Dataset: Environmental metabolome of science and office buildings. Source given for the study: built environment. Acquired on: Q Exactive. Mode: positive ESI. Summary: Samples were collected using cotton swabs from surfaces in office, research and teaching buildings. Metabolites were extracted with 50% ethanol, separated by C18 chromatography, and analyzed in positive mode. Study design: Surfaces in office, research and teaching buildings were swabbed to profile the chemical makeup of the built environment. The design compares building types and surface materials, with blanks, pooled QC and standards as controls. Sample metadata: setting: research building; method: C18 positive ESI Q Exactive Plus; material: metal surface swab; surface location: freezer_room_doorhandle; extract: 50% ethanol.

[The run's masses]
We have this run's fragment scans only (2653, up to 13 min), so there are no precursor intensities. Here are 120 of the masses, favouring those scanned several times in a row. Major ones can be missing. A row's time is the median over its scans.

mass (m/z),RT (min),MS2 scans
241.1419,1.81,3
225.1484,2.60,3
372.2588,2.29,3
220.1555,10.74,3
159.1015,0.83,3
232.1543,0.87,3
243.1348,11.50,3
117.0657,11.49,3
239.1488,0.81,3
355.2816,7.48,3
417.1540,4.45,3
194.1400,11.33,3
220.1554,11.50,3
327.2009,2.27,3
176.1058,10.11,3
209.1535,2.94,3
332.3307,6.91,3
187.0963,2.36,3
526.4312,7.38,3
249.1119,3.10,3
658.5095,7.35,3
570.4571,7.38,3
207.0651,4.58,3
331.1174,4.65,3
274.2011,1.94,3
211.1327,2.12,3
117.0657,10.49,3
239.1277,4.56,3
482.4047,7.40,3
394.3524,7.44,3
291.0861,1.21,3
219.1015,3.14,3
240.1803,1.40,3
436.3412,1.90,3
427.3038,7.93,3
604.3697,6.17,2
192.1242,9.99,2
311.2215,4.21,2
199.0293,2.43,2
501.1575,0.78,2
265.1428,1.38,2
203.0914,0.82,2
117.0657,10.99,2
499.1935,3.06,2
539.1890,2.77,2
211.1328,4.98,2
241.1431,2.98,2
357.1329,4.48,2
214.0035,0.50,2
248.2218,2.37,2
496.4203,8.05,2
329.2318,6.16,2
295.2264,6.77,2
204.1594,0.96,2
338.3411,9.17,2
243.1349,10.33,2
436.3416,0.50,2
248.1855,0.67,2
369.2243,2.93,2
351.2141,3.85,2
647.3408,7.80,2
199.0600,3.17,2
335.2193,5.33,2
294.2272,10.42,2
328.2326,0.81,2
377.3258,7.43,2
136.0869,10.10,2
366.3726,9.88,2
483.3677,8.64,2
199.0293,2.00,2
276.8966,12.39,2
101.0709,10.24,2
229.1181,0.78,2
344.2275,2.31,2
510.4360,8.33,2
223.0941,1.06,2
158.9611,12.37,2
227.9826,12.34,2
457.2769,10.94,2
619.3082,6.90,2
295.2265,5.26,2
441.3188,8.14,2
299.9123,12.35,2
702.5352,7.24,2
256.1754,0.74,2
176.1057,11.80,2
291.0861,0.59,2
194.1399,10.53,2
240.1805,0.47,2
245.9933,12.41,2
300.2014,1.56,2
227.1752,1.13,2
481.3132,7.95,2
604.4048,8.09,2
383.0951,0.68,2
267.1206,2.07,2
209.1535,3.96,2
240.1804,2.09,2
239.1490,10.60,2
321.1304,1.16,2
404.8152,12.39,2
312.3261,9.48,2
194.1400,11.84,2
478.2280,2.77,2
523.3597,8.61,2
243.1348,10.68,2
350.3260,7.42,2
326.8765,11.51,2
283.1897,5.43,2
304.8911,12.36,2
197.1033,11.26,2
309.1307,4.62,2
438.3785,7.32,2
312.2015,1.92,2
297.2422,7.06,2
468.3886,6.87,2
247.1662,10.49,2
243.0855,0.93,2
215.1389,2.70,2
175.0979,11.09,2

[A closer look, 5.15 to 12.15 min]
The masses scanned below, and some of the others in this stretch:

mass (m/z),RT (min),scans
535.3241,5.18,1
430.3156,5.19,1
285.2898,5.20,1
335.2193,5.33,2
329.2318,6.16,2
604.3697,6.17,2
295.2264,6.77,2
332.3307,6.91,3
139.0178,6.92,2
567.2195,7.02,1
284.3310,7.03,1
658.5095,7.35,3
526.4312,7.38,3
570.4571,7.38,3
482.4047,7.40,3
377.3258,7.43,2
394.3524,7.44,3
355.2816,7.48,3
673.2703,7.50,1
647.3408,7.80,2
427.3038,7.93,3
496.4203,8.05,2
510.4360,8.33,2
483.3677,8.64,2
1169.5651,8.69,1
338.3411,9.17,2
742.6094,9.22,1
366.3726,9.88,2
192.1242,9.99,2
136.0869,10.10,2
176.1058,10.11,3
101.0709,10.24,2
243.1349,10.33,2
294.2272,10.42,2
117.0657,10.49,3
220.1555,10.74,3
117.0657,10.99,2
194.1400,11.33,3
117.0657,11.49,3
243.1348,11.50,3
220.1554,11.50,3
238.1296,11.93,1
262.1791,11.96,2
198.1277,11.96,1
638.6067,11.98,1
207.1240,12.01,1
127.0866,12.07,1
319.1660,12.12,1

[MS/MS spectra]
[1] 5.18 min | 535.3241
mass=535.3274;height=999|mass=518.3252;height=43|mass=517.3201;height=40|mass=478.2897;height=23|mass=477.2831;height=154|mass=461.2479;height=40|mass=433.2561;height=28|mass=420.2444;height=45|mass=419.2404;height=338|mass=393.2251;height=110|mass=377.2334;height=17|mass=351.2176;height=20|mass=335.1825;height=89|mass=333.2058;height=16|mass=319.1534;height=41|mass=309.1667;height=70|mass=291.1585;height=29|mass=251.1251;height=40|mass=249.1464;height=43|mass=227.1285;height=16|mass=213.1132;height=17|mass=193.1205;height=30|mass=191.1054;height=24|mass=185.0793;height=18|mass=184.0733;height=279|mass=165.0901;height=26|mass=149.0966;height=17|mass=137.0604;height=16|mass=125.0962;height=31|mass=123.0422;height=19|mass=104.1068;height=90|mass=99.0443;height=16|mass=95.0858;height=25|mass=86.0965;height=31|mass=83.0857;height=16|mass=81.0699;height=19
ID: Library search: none. No confident formula. Low-mass fragments fit 125.0962 C8H13O+, 104.1068 C5H14NO+, 95.0858 C7H11+, 86.0965 C5H12N+, 81.0699 C6H9+. Often a marker: 104.1068 (choline); isomers are possible.

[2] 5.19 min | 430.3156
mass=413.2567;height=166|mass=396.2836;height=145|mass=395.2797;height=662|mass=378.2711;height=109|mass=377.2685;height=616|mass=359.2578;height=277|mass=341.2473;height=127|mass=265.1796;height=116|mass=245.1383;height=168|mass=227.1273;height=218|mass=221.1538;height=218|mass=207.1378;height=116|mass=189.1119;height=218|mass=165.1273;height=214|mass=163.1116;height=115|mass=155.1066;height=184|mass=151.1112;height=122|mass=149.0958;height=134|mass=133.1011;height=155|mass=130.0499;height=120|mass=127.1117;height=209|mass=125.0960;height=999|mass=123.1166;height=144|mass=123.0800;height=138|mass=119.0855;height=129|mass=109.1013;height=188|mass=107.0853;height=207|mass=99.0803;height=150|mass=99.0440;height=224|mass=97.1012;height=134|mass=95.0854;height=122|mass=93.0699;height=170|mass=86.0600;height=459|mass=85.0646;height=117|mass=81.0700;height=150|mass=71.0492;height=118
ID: Best ion formula, uncertain: C23H44NO6+. Confidence 0.81.

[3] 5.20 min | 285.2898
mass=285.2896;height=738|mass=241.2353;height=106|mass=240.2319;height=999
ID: Likely N-[3-(Dimethylamino)propyl]dodecanamide, CCCCCCCCCCCC(=O)NCCCN(C)C or a close isomer (C17H36N2O, [M+H]+). Confidence 0.90. Likely class: Fatty Acyls.

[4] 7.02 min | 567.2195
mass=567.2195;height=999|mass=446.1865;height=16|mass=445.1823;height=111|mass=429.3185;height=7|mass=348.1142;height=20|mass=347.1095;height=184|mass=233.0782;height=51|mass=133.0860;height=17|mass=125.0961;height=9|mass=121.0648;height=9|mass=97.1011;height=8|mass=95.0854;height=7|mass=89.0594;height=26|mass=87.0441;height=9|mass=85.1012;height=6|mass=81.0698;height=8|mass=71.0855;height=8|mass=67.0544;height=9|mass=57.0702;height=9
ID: Likely formula C29H36O10 ([M+Na]+, ion C29H36NaO10+). Confidence 0.79.
Structure candidates for C29H36O10 [M+Na]+, most likely first:
- 0.46 10-Deacetylbaccatin III, CC(=O)OC12COC1CC(O)C1(C)C(=O)C(O)C3=C(C)C(O)CC(O)(C(OC(=O)c4ccccc4)C21)C3(C)C
- 0.07 C=C(C)C12OC3(C)OC1C1C(O)C(C)(O)C(O)C4(O)C(O)C(C)=CC4C1(O3)C(C)C2OC(=O)c1ccccc1
- 0.47 none of these

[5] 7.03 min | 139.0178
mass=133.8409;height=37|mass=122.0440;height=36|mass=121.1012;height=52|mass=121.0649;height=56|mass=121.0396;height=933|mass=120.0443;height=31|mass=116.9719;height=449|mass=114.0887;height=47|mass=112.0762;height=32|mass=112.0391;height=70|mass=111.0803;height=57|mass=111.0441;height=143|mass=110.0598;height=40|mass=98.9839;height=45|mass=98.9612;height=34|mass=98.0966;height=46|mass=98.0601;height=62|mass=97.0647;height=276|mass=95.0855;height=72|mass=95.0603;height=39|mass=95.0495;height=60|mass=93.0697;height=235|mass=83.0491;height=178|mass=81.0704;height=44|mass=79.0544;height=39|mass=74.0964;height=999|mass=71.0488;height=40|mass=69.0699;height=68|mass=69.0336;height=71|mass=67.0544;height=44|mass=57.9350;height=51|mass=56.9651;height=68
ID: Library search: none. No confident formula.

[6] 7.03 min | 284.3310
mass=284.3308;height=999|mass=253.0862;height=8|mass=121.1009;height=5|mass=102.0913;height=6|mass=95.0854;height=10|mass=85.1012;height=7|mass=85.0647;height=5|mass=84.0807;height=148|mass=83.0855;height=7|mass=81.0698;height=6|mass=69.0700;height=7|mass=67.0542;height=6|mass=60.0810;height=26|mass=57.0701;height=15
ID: The ion is C19H42N+.

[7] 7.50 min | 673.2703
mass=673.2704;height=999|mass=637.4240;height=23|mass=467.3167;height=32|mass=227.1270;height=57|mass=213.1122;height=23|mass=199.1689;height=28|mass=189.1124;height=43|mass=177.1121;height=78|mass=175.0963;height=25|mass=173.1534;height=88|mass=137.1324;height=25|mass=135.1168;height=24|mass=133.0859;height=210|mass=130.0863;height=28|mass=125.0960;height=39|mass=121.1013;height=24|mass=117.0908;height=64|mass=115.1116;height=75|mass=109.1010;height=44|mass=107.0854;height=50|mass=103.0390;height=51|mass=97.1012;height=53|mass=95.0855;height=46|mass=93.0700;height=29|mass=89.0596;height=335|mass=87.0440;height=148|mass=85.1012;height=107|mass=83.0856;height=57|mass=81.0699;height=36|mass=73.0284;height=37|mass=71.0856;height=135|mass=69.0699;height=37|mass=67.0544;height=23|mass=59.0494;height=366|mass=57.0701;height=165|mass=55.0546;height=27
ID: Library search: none. Tentative formulas, best first: C31H45O16+, score 0.87. If right, neutral C31H44O16, [M+H]+. Low-mass fragments fit 133.0859 C6H13O3+, 89.0596 C4H9O2+, 87.0440 C4H7O2+, 59.0494 C3H7O+, 57.0701 C4H9+. Often a marker: 133.0859 (polyethylene glycol unit), 89.0596 (polyethylene glycol unit); isomers are possible.

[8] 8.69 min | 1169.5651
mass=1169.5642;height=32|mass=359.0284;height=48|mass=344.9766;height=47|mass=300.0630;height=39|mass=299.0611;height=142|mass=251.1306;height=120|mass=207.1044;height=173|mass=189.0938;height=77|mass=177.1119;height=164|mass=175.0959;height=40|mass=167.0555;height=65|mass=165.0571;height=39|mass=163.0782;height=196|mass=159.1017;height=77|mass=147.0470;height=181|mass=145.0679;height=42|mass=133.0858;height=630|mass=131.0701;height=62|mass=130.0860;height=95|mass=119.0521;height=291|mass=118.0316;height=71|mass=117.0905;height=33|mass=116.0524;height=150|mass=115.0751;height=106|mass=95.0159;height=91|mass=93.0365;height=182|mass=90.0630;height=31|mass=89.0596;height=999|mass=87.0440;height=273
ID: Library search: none. No confident formula. Low-mass fragments fit 133.0858 C6H13O3+, 130.0860 C6H12NO2+, 115.0751 C6H11O2+, 89.0596 C4H9O2+, 87.0440 C4H7O2+. Often a marker: 133.0858 (polyethylene glycol unit), 89.0596 (polyethylene glycol unit); isomers are possible.

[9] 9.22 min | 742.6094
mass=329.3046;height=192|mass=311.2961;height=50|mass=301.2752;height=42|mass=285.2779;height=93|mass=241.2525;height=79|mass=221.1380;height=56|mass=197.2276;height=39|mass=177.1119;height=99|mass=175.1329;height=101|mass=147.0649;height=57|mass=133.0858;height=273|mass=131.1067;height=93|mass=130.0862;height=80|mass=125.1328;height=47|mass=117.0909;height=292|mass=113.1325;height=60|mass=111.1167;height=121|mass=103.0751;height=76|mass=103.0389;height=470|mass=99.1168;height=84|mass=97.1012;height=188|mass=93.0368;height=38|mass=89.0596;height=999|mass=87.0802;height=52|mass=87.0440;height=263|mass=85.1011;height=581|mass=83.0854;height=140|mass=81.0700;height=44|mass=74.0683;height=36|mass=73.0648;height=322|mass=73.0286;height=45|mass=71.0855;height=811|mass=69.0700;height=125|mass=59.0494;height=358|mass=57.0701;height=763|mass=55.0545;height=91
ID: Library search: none. No confident formula. Low-mass fragments fit 103.0389 C4H7O3+, 89.0596 C4H9O2+, 85.1011 C6H13+, 71.0855 C5H11+, 57.0701 C4H9+. Often a marker: 89.0596 (polyethylene glycol unit); isomers are possible.

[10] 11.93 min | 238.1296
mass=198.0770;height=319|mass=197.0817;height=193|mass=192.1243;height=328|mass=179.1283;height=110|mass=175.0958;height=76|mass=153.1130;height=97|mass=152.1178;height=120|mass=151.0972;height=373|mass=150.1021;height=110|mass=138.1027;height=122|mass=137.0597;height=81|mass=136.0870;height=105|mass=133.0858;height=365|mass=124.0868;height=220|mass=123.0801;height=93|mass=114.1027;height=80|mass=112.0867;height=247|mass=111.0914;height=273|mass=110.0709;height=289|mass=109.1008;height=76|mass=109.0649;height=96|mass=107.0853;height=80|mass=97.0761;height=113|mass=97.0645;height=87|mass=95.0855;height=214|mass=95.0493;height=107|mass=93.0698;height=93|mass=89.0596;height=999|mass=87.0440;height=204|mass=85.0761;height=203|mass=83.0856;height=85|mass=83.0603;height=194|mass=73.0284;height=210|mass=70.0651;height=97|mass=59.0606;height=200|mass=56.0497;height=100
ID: The ion is C10H16N5O2+. Another ion of the same compound would help confirm this. Confidence 0.91.

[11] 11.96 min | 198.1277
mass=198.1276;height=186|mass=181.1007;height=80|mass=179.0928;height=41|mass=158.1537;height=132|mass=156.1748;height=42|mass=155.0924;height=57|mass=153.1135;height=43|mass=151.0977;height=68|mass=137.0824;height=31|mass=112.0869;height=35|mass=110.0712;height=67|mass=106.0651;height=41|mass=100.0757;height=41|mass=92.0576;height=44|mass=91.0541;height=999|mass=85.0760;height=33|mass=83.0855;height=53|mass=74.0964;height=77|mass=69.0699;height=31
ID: The ion is C14H16N+. Confidence 1.00.

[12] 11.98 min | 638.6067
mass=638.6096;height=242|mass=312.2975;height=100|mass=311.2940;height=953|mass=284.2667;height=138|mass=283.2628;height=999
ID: The ion is C40H80NO4+. Confidence 0.95.

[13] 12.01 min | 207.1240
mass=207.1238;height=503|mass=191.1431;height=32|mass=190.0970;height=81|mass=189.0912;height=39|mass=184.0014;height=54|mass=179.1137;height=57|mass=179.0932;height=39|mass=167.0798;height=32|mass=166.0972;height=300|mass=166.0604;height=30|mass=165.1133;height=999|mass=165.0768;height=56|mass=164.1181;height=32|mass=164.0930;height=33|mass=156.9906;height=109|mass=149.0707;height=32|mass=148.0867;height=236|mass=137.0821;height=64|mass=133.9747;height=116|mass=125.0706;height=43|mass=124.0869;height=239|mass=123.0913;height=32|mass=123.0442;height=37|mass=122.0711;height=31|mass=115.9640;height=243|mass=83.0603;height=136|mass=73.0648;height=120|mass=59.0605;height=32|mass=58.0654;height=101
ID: The ion is C10H15N4O+. Confidence 0.95.

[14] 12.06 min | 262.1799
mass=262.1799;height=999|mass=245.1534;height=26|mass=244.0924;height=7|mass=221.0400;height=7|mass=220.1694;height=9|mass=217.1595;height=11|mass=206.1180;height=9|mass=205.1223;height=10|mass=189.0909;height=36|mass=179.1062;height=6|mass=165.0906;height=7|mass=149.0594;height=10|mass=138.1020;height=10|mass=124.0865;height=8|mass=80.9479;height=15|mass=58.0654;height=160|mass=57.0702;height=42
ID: The ion is C16H24NO2+. Confidence 1.00.

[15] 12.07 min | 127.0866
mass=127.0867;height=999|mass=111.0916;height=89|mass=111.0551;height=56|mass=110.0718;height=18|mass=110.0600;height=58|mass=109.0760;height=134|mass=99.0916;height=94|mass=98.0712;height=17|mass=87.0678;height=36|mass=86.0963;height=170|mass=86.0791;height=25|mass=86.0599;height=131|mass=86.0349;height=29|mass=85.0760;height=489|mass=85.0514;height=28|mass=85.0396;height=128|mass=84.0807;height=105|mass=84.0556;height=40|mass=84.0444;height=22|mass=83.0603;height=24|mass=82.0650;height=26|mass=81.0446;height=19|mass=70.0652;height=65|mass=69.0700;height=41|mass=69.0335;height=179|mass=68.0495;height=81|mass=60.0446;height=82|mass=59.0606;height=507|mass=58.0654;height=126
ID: The ion is C6H11N2O+. Confidence 1.00.

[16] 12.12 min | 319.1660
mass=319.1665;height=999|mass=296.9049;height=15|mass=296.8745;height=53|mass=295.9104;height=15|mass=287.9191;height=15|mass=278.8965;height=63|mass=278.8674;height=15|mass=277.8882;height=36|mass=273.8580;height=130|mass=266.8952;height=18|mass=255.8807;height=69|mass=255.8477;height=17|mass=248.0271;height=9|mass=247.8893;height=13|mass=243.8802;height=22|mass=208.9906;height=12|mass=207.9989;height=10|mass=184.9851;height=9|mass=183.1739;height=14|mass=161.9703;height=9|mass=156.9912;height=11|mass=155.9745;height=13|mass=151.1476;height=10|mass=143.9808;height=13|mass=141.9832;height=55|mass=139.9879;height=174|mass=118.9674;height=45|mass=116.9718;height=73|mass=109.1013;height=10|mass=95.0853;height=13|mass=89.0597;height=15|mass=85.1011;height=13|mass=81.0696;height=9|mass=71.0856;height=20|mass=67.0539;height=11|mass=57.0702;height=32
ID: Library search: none. No confident formula. Low-mass fragments fit 95.0853 C7H11+, 89.0597 C4H9O2+, 85.1011 C6H13+, 71.0856 C5H11+, 57.0702 C4H9+.

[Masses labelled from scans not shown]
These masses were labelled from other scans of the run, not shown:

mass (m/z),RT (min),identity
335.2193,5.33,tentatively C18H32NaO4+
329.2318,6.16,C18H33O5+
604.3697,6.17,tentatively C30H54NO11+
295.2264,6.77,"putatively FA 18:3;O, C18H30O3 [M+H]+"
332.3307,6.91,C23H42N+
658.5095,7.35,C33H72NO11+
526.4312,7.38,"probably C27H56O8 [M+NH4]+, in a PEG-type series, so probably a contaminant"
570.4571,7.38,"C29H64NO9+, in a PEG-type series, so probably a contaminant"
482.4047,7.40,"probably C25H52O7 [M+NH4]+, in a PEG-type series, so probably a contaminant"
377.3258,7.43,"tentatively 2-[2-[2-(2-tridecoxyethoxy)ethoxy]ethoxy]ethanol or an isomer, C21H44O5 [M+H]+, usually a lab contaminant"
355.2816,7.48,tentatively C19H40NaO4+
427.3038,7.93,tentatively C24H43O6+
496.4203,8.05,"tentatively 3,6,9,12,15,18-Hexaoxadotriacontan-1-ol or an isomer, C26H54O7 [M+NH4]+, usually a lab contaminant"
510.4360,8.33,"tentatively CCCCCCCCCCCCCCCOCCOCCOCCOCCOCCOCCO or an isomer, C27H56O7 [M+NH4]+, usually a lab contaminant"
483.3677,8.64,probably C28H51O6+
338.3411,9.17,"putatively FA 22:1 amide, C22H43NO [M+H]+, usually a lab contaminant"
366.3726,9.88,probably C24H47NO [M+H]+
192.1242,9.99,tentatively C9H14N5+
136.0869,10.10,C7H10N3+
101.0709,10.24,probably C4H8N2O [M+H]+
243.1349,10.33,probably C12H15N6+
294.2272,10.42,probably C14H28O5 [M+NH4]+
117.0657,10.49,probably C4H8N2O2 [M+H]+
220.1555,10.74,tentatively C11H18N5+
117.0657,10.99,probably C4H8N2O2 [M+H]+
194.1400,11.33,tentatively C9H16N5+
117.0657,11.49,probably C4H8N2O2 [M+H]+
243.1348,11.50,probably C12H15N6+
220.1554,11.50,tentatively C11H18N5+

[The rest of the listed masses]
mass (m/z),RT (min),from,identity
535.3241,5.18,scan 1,unknown
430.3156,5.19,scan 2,tentatively C23H44NO6+
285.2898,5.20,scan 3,"likely N-[3-(Dimethylamino)propyl]dodecanamide or an isomer, C17H36N2O [M+H]+, usually a lab contaminant"
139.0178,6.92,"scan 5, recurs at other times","unknown (perhaps background, or a peak's tail)"
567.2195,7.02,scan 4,probably C29H36O10 [M+Na]+
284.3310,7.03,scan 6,probably C19H42N+
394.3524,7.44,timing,"probably [M+NH4]+ of the molecule that gives 377.3258 (C21H44O5), usually a lab contaminant"
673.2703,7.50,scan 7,unknown
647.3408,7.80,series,"likely an ethoxylated polymer, in a series 44.026 Da apart in neutral mass"
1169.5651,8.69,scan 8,unknown
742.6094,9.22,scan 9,unknown
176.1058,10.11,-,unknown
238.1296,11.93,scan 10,probably C10H16N5O2+
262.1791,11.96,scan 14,C16H24NO2+
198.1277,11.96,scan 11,C14H16N+
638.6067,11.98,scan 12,C40H80NO4+
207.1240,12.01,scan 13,C10H15N4O+
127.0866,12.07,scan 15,C6H11N2O+
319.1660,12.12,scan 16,unknown

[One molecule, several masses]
- At 7.43 min, 2 masses probably come from one molecule, tentatively 2-[2-[2-(2-tridecoxyethoxy)ethoxy]ethoxy]ethanol or an isomer (C21H44O5), usually a lab contaminant: 377.3258 [M+H]+ and 394.3524 [M+NH4]+.